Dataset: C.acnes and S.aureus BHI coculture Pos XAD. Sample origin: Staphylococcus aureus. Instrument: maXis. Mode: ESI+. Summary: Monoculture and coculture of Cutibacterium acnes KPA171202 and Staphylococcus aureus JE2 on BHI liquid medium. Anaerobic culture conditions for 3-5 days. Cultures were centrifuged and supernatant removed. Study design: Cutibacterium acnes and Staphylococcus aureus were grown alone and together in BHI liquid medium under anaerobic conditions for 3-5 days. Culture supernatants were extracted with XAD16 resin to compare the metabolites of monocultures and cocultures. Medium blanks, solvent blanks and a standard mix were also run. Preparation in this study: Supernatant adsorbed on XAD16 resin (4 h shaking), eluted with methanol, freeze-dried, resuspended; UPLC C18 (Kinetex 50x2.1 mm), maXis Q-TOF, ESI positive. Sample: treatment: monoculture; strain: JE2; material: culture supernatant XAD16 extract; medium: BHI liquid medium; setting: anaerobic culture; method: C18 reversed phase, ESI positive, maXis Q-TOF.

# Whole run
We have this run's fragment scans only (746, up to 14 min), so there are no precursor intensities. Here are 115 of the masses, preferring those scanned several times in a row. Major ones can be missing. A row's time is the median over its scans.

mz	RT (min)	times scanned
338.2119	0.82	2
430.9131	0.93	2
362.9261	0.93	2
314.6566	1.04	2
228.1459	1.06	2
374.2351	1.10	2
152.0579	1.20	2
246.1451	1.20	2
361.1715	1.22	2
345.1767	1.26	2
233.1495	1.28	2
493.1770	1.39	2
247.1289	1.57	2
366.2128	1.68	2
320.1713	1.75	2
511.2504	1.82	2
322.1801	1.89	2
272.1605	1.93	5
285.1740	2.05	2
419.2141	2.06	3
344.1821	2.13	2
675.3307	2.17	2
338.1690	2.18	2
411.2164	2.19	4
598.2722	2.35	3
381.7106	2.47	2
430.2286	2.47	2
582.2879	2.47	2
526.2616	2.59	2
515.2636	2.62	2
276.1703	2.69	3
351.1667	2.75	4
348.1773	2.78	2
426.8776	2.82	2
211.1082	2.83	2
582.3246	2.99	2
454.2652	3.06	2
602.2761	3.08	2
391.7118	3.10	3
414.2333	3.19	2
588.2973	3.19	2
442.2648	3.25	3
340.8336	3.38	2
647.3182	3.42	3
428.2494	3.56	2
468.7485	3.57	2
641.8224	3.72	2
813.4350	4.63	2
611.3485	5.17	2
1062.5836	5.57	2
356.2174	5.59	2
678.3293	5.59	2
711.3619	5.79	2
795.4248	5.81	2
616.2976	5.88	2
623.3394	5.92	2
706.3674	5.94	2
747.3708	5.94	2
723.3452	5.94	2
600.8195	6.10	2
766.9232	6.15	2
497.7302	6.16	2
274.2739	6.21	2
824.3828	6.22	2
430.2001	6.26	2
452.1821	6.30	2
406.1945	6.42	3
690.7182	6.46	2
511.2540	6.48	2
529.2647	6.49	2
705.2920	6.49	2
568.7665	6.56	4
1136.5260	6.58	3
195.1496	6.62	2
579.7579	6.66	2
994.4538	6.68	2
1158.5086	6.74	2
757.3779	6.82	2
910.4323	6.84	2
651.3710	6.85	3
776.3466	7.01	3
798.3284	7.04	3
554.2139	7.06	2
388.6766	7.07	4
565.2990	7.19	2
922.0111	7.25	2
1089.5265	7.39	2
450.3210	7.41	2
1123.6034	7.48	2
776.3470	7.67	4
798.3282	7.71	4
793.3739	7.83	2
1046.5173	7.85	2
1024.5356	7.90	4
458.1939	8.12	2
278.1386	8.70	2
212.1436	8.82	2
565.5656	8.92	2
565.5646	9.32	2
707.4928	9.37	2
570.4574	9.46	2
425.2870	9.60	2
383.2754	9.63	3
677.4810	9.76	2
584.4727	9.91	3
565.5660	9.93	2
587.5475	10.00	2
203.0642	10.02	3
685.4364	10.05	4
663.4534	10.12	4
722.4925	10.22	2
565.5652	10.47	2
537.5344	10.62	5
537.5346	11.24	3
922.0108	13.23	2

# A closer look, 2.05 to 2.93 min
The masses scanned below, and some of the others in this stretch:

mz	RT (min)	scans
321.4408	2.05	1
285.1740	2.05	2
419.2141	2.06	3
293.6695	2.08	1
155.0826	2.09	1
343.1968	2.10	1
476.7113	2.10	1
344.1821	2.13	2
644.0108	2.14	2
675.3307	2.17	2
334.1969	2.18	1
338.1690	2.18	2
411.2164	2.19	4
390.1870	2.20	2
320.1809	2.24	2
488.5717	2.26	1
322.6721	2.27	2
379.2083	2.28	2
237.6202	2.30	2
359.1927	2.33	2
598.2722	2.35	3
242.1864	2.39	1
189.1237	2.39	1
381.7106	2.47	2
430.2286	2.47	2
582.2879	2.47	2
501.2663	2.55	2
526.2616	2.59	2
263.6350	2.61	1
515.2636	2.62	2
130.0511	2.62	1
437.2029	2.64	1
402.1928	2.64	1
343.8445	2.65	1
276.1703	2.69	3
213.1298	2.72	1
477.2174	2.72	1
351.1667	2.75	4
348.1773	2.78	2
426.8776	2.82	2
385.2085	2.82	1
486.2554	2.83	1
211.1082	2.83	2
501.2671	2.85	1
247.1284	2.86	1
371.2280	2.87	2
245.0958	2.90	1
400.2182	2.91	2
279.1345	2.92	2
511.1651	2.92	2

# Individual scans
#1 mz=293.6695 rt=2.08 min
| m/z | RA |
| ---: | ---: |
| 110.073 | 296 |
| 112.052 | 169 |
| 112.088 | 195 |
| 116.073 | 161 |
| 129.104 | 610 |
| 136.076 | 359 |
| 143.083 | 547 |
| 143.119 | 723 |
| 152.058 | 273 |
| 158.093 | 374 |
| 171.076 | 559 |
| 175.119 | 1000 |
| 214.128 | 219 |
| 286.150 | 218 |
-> No annotation.

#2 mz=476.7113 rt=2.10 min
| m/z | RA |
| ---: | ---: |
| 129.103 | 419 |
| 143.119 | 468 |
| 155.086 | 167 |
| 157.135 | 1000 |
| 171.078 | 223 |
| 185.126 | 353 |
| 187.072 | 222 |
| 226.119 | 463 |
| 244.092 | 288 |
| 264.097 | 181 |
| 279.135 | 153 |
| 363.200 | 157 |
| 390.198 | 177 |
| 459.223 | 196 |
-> Small ions: 155.086 C12H11+.

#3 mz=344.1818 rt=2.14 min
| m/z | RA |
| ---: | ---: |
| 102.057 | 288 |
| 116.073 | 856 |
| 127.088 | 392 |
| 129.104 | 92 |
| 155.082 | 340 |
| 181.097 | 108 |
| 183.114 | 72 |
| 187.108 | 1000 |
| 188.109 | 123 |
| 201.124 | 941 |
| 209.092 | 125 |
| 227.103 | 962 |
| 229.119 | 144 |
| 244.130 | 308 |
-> Ion formula probably C15H26N3O6+.

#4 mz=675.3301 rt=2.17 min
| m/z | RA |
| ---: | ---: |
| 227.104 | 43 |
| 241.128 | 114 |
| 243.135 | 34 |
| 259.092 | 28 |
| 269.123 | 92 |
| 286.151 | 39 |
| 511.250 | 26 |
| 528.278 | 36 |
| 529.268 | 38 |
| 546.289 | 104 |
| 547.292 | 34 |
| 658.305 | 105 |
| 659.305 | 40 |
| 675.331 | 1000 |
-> Ion C27H47N8O12+, likely [M+H]+ of C27H46N8O12; structure open. (p = 0.88).
Annotated peaks:
675.331 C27H47N8O12+ precursor
658.305 C27H44N7O12+
286.151 C11H20N5O4+
Structure candidates for C27H46N8O12 [M+H]+, most likely first:
CC(C)CC(NC(=O)C(CCC(=O)O)NC(=O)C(N)CCCN=C(N)N)C(=O)NC(CCC(=O)O)C(=O)NC(CCC(=O)O)C(=O)O, p=0.16
CCC(C)C(NC(=O)C(CCC(=O)O)NC(=O)C(N)CCCNC(=N)N)C(=O)NC(CCC(=O)O)C(=O)NC(CCC(=O)O)C(=O)O (in silico), p=0.05
something else, p=0.79

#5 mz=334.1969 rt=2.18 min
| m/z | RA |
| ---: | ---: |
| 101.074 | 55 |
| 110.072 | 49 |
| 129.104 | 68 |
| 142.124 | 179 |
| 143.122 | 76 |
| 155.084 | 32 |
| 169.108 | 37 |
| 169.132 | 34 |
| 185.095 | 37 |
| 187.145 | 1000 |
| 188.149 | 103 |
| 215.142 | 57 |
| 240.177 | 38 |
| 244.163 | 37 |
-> Composition C14H28N3O6+; not identified further. This scan alone may not settle the call.

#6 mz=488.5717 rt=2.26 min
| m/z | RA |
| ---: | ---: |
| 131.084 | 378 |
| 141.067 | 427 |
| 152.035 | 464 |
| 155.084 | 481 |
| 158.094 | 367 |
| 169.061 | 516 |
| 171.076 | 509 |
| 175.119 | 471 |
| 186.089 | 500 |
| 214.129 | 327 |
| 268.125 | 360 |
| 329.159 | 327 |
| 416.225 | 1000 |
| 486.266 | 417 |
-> Small ions: 171.076 C7H11N2O3+.

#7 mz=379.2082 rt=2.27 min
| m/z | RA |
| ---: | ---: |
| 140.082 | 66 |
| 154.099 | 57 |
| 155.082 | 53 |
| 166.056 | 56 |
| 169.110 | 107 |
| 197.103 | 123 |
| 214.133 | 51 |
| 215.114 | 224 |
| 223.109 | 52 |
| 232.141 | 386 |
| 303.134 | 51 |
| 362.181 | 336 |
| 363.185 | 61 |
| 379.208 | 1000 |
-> Likely Arg-Gly-Phe, NC(N)=NCCCC(N)C(=O)NCC(=O)NC(Cc1ccccc1)C(=O)O or a close isomer (C17H26N6O4, [M+H]+). (p = 0.71).
Annotated peaks:
379.208 C17H27N6O4+ precursor
362.181 C17H24N5O4+
223.109 C14H13N3+•
214.133 C13H16N3+
197.103 C8H13N4O2+
155.082 C7H11N2O2+
140.082 C6H10N3O+

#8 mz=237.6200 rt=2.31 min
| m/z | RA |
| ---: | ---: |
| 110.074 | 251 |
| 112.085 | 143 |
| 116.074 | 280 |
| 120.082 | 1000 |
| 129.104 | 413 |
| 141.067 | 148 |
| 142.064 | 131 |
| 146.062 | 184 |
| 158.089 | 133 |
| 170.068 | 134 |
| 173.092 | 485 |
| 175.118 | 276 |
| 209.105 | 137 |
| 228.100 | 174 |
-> Unknown.

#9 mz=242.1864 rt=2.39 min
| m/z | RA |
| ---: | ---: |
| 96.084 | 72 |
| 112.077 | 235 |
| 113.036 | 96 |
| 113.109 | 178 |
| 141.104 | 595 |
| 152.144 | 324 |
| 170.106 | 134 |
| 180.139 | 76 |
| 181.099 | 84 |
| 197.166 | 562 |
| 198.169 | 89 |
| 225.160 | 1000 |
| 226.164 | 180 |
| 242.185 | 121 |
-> Composition C12H24N3O2+; not identified further. This scan alone may not settle the call.

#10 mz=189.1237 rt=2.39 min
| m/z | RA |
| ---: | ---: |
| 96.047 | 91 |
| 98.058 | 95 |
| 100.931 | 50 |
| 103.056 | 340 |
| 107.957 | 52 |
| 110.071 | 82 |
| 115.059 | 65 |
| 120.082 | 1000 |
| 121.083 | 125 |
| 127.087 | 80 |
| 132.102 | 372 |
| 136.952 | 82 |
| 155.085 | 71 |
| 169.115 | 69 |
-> Small ions: 132.102 C6H14NO2+, 127.087 C6H11N2O+.

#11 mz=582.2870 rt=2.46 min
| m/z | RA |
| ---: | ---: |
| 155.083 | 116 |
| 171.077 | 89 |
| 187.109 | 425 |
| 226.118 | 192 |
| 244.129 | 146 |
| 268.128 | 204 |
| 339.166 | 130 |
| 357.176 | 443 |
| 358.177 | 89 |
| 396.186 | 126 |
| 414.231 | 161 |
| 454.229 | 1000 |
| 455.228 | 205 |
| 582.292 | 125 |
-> Ion C25H40N7O9+, likely [M+H]+ of C25H39N7O9; structure open. (p = 0.75).
Annotated peaks:
582.292 C25H40N7O9+ precursor
454.229 C20H32N5O7+
396.186 C17H26N5O6+
357.176 C15H25N4O6+
226.118 C10H16N3O3+
187.109 C11H13N3+•
Structure candidates for C25H39N7O9 [M+H]+, most likely first:
CC(N)C(=O)NCC(=O)N1CCCC1C(=O)N1CC(O)CC1C(=O)NCC(=O)N1CCCC1C(=O)NC(C)C(=O)O (in silico), p=0.16
something else, p=0.84

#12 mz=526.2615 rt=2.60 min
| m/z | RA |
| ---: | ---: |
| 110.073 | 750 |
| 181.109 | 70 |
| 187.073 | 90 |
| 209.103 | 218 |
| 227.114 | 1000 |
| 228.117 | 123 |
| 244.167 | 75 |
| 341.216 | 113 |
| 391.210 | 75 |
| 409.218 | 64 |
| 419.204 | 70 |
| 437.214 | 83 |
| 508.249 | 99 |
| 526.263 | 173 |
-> [M+H]+ of C22H35N7O8; a weak lead is CC(C)CC(NC(=O)CNC(=O)C(N)CCC(=O)O)C(=O)NC(Cc1cnc[nH]1)C(=O)NC(C)C(=O)O or something close to it. (p = 0.52).
Annotated peaks:
526.263 C22H36N7O8+ precursor
508.249 C22H34N7O7+
437.214 C19H29N6O6+
419.204 C19H27N6O5+
409.218 C18H29N6O5+
227.114 C9H15N4O3+
209.103 C9H13N4O2+
Structure candidates for C22H35N7O8 [M+H]+, most likely first:
CC(C)CC(NC(=O)CNC(=O)C(N)CCC(=O)O)C(=O)NC(Cc1cnc[nH]1)C(=O)NC(C)C(=O)O, p=0.24
CCC(C)C(NC(=O)CNC(=O)C(N)CCC(=O)O)C(=O)NC(Cc1cnc[nH]1)C(=O)NC(C)C(=O)O (in silico), p=0.03
something else, p=0.73

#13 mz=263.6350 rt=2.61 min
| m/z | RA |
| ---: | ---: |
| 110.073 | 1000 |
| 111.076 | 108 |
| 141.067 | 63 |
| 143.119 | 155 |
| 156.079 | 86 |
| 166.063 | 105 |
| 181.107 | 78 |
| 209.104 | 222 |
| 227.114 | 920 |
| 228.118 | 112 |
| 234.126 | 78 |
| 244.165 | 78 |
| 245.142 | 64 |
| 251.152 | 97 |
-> No annotation.

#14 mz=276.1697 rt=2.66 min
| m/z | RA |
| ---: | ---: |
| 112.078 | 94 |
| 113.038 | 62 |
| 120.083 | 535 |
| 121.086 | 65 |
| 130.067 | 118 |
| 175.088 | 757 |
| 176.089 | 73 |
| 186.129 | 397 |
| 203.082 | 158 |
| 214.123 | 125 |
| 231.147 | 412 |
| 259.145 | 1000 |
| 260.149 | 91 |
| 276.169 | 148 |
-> Mass differences fit CH3NO to 231.147. Small ions: 113.038 C9H5+.

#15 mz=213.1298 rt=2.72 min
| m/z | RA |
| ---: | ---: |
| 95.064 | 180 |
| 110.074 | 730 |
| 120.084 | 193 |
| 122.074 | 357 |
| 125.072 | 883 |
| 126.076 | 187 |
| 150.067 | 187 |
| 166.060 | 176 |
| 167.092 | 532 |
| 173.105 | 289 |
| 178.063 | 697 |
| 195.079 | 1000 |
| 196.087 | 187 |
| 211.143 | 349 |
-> No annotation.

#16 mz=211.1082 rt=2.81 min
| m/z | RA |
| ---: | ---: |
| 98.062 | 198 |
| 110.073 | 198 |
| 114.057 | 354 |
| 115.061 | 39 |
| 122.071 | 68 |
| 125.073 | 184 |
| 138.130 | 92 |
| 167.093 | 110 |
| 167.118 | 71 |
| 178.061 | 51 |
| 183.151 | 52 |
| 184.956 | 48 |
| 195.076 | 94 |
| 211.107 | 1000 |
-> Ion formula probably C10H15N2O3+. This scan alone may not settle the call.

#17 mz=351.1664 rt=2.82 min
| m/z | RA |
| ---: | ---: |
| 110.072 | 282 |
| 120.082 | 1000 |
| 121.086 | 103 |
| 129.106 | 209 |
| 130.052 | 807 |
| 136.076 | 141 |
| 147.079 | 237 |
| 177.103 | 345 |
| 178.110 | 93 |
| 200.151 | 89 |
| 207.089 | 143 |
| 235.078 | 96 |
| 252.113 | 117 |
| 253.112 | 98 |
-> Composition C16H23N4O5+; not identified further.

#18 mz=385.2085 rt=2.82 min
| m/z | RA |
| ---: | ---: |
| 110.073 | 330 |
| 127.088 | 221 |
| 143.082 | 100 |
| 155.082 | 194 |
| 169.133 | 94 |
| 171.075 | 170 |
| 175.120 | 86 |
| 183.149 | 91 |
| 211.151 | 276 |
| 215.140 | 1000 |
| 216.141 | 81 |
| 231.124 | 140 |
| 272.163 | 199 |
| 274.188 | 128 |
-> Ion formula probably C17H29N4O6+. (p = 0.56).
Annotated peaks:
272.163 C15H20N4O+•
231.124 C14H17NO2+•
215.140 C13H17N3+•
183.149 C10H19N2O+
171.075 C7H11N2O3+
169.133 C9H17N2O+
143.082 C6H11N2O2+

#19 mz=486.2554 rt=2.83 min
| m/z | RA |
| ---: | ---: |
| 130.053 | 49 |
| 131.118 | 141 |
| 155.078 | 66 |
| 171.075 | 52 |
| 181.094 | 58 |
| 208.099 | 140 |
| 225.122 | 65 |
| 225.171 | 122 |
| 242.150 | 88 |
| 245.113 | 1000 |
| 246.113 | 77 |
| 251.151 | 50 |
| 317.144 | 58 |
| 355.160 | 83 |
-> Ion C21H36N5O8+, likely [M+H]+ of C21H35N5O8; structure open. This scan alone may not settle the call. (p = 0.91).
Annotated peaks:
355.160 C15H23N4O6+
317.144 C12H21N4O6+
246.113 C14H16NO3+
245.113 C10H17N2O5+
242.150 C11H20N3O3+
225.171 C11H21N4O+
225.122 C11H17N2O3+
208.099 C14H12N2+•
171.075 C7H11N2O3+
131.118 C6H15N2O+

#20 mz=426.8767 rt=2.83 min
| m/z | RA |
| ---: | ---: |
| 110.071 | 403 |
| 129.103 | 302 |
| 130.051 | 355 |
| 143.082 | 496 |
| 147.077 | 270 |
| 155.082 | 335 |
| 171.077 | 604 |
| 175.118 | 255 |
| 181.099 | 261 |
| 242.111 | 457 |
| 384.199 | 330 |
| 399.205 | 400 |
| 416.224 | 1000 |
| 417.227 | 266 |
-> Small ions: 129.103 C6H13N2O+.

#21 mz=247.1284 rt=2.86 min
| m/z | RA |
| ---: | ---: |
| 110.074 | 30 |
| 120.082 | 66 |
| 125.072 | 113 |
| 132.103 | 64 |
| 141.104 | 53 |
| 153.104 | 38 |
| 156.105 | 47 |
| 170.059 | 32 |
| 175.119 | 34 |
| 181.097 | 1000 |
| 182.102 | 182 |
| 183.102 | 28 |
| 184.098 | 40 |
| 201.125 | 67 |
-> [M+H]+ of C10H18N2O5; a weak lead is aspartylleucine, CC(C)CC(NC(=O)C(N)CC(=O)O)C(=O)O or something close to it. (p = 0.51). Likely class: Carboxylic acids and derivatives. This scan alone may not settle the call.
Annotated peaks:
181.097 C9H13N2O2+

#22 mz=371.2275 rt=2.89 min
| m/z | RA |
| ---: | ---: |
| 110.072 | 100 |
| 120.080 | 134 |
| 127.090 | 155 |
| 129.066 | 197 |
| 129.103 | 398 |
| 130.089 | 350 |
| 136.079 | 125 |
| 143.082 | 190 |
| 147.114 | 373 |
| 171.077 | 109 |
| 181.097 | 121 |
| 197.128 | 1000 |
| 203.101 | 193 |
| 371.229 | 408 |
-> Ion C17H31N4O5+, likely [M+H]+ of C17H30N4O5; structure open. (p = 0.81).
Annotated peaks:
371.229 C17H31N4O5+ precursor
203.101 C8H15N2O4+
197.128 C10H17N2O2+
181.097 C9H13N2O2+
171.077 C7H11N2O3+
129.103 C6H13N2O+
129.066 C5H9N2O2+
120.080 C8H10N+
Structure candidates for C17H30N4O5 [M+H]+, most likely first:
Pyroglutamylisoleucyllysine, CCC(C)C(NC(=O)C1CCC(=O)N1)C(=O)NC(CCCCN)C(=O)O, p=0.11
PyroGlu-Leu-Lys, CC(C)CC(NC(=O)C1CCC(=O)N1)C(=O)NC(CCCCN)C(=O)O, p=0.11
something else, p=0.78

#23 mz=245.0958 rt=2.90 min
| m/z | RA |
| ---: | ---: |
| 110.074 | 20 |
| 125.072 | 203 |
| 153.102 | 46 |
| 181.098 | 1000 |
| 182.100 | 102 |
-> [M+H]+ of C10H16N2O3S; a weak lead is Cyclo(L-Pro-OMet), C[S+]([O-])CCC1NC(=O)C2CCCN2C1=O or something close to it. (p = 0.63).
Annotated peaks:
181.098 C9H13N2O2+
153.102 C8H13N2O+

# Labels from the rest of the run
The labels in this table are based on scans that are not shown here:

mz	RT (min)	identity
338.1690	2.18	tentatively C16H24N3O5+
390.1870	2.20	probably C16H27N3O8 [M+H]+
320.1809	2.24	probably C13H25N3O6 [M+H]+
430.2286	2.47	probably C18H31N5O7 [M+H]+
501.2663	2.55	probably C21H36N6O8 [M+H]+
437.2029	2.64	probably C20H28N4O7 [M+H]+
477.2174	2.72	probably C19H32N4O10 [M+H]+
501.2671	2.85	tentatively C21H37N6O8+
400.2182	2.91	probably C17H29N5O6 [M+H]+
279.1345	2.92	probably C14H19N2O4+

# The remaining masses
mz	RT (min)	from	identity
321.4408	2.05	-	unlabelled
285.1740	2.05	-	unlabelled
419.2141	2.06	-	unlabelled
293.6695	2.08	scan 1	unlabelled
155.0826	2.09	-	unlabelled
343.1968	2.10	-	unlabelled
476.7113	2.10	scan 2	unlabelled
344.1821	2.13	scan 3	tentatively C15H26N3O6+
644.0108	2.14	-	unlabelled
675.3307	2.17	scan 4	probably C27H46N8O12 [M+H]+
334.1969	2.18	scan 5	probably C14H28N3O6+
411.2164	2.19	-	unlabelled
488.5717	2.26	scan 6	unlabelled
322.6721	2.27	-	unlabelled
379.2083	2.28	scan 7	likely Arg-Gly-Phe or an isomer, C17H26N6O4 [M+H]+
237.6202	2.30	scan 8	unlabelled
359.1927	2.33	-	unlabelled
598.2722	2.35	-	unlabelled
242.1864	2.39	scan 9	probably C12H24N3O2+
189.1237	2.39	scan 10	unlabelled
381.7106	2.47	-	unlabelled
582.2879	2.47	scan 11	probably C25H39N7O9 [M+H]+
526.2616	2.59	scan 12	tentatively CC(C)CC(NC(=O)CNC(=O)C(N)CCC(=O)O)C(=O)NC(Cc1cnc[nH]1)C(=O)NC(C)C(=O)O or an isomer, C22H35N7O8 [M+H]+
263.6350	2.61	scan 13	unlabelled
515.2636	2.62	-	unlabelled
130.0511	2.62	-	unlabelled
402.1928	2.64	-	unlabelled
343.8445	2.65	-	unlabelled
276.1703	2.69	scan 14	unlabelled
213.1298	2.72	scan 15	unlabelled
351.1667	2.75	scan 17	probably C16H23N4O5+
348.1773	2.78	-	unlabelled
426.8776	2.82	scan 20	unlabelled
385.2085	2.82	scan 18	tentatively C17H29N4O6+
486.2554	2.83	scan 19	probably C21H35N5O8 [M+H]+
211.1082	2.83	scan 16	tentatively C10H15N2O3+
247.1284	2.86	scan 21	tentatively aspartylleucine or an isomer, C10H18N2O5 [M+H]+
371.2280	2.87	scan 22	probably C17H30N4O5 [M+H]+
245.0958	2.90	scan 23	tentatively Cyclo(L-Pro-OMet) or an isomer, C10H16N2O3S [M+H]+
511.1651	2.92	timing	probably [2M+Na]+ of the molecule that gives 245.0958 (tentatively Cyclo(L-Pro-OMet) or an isomer)

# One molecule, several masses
- At 2.90 min, 2 masses probably come from one molecule, tentatively Cyclo(L-Pro-OMet) or an isomer (C10H16N2O3S): 245.0958 [M+H]+ and 511.1651 [2M+Na]+.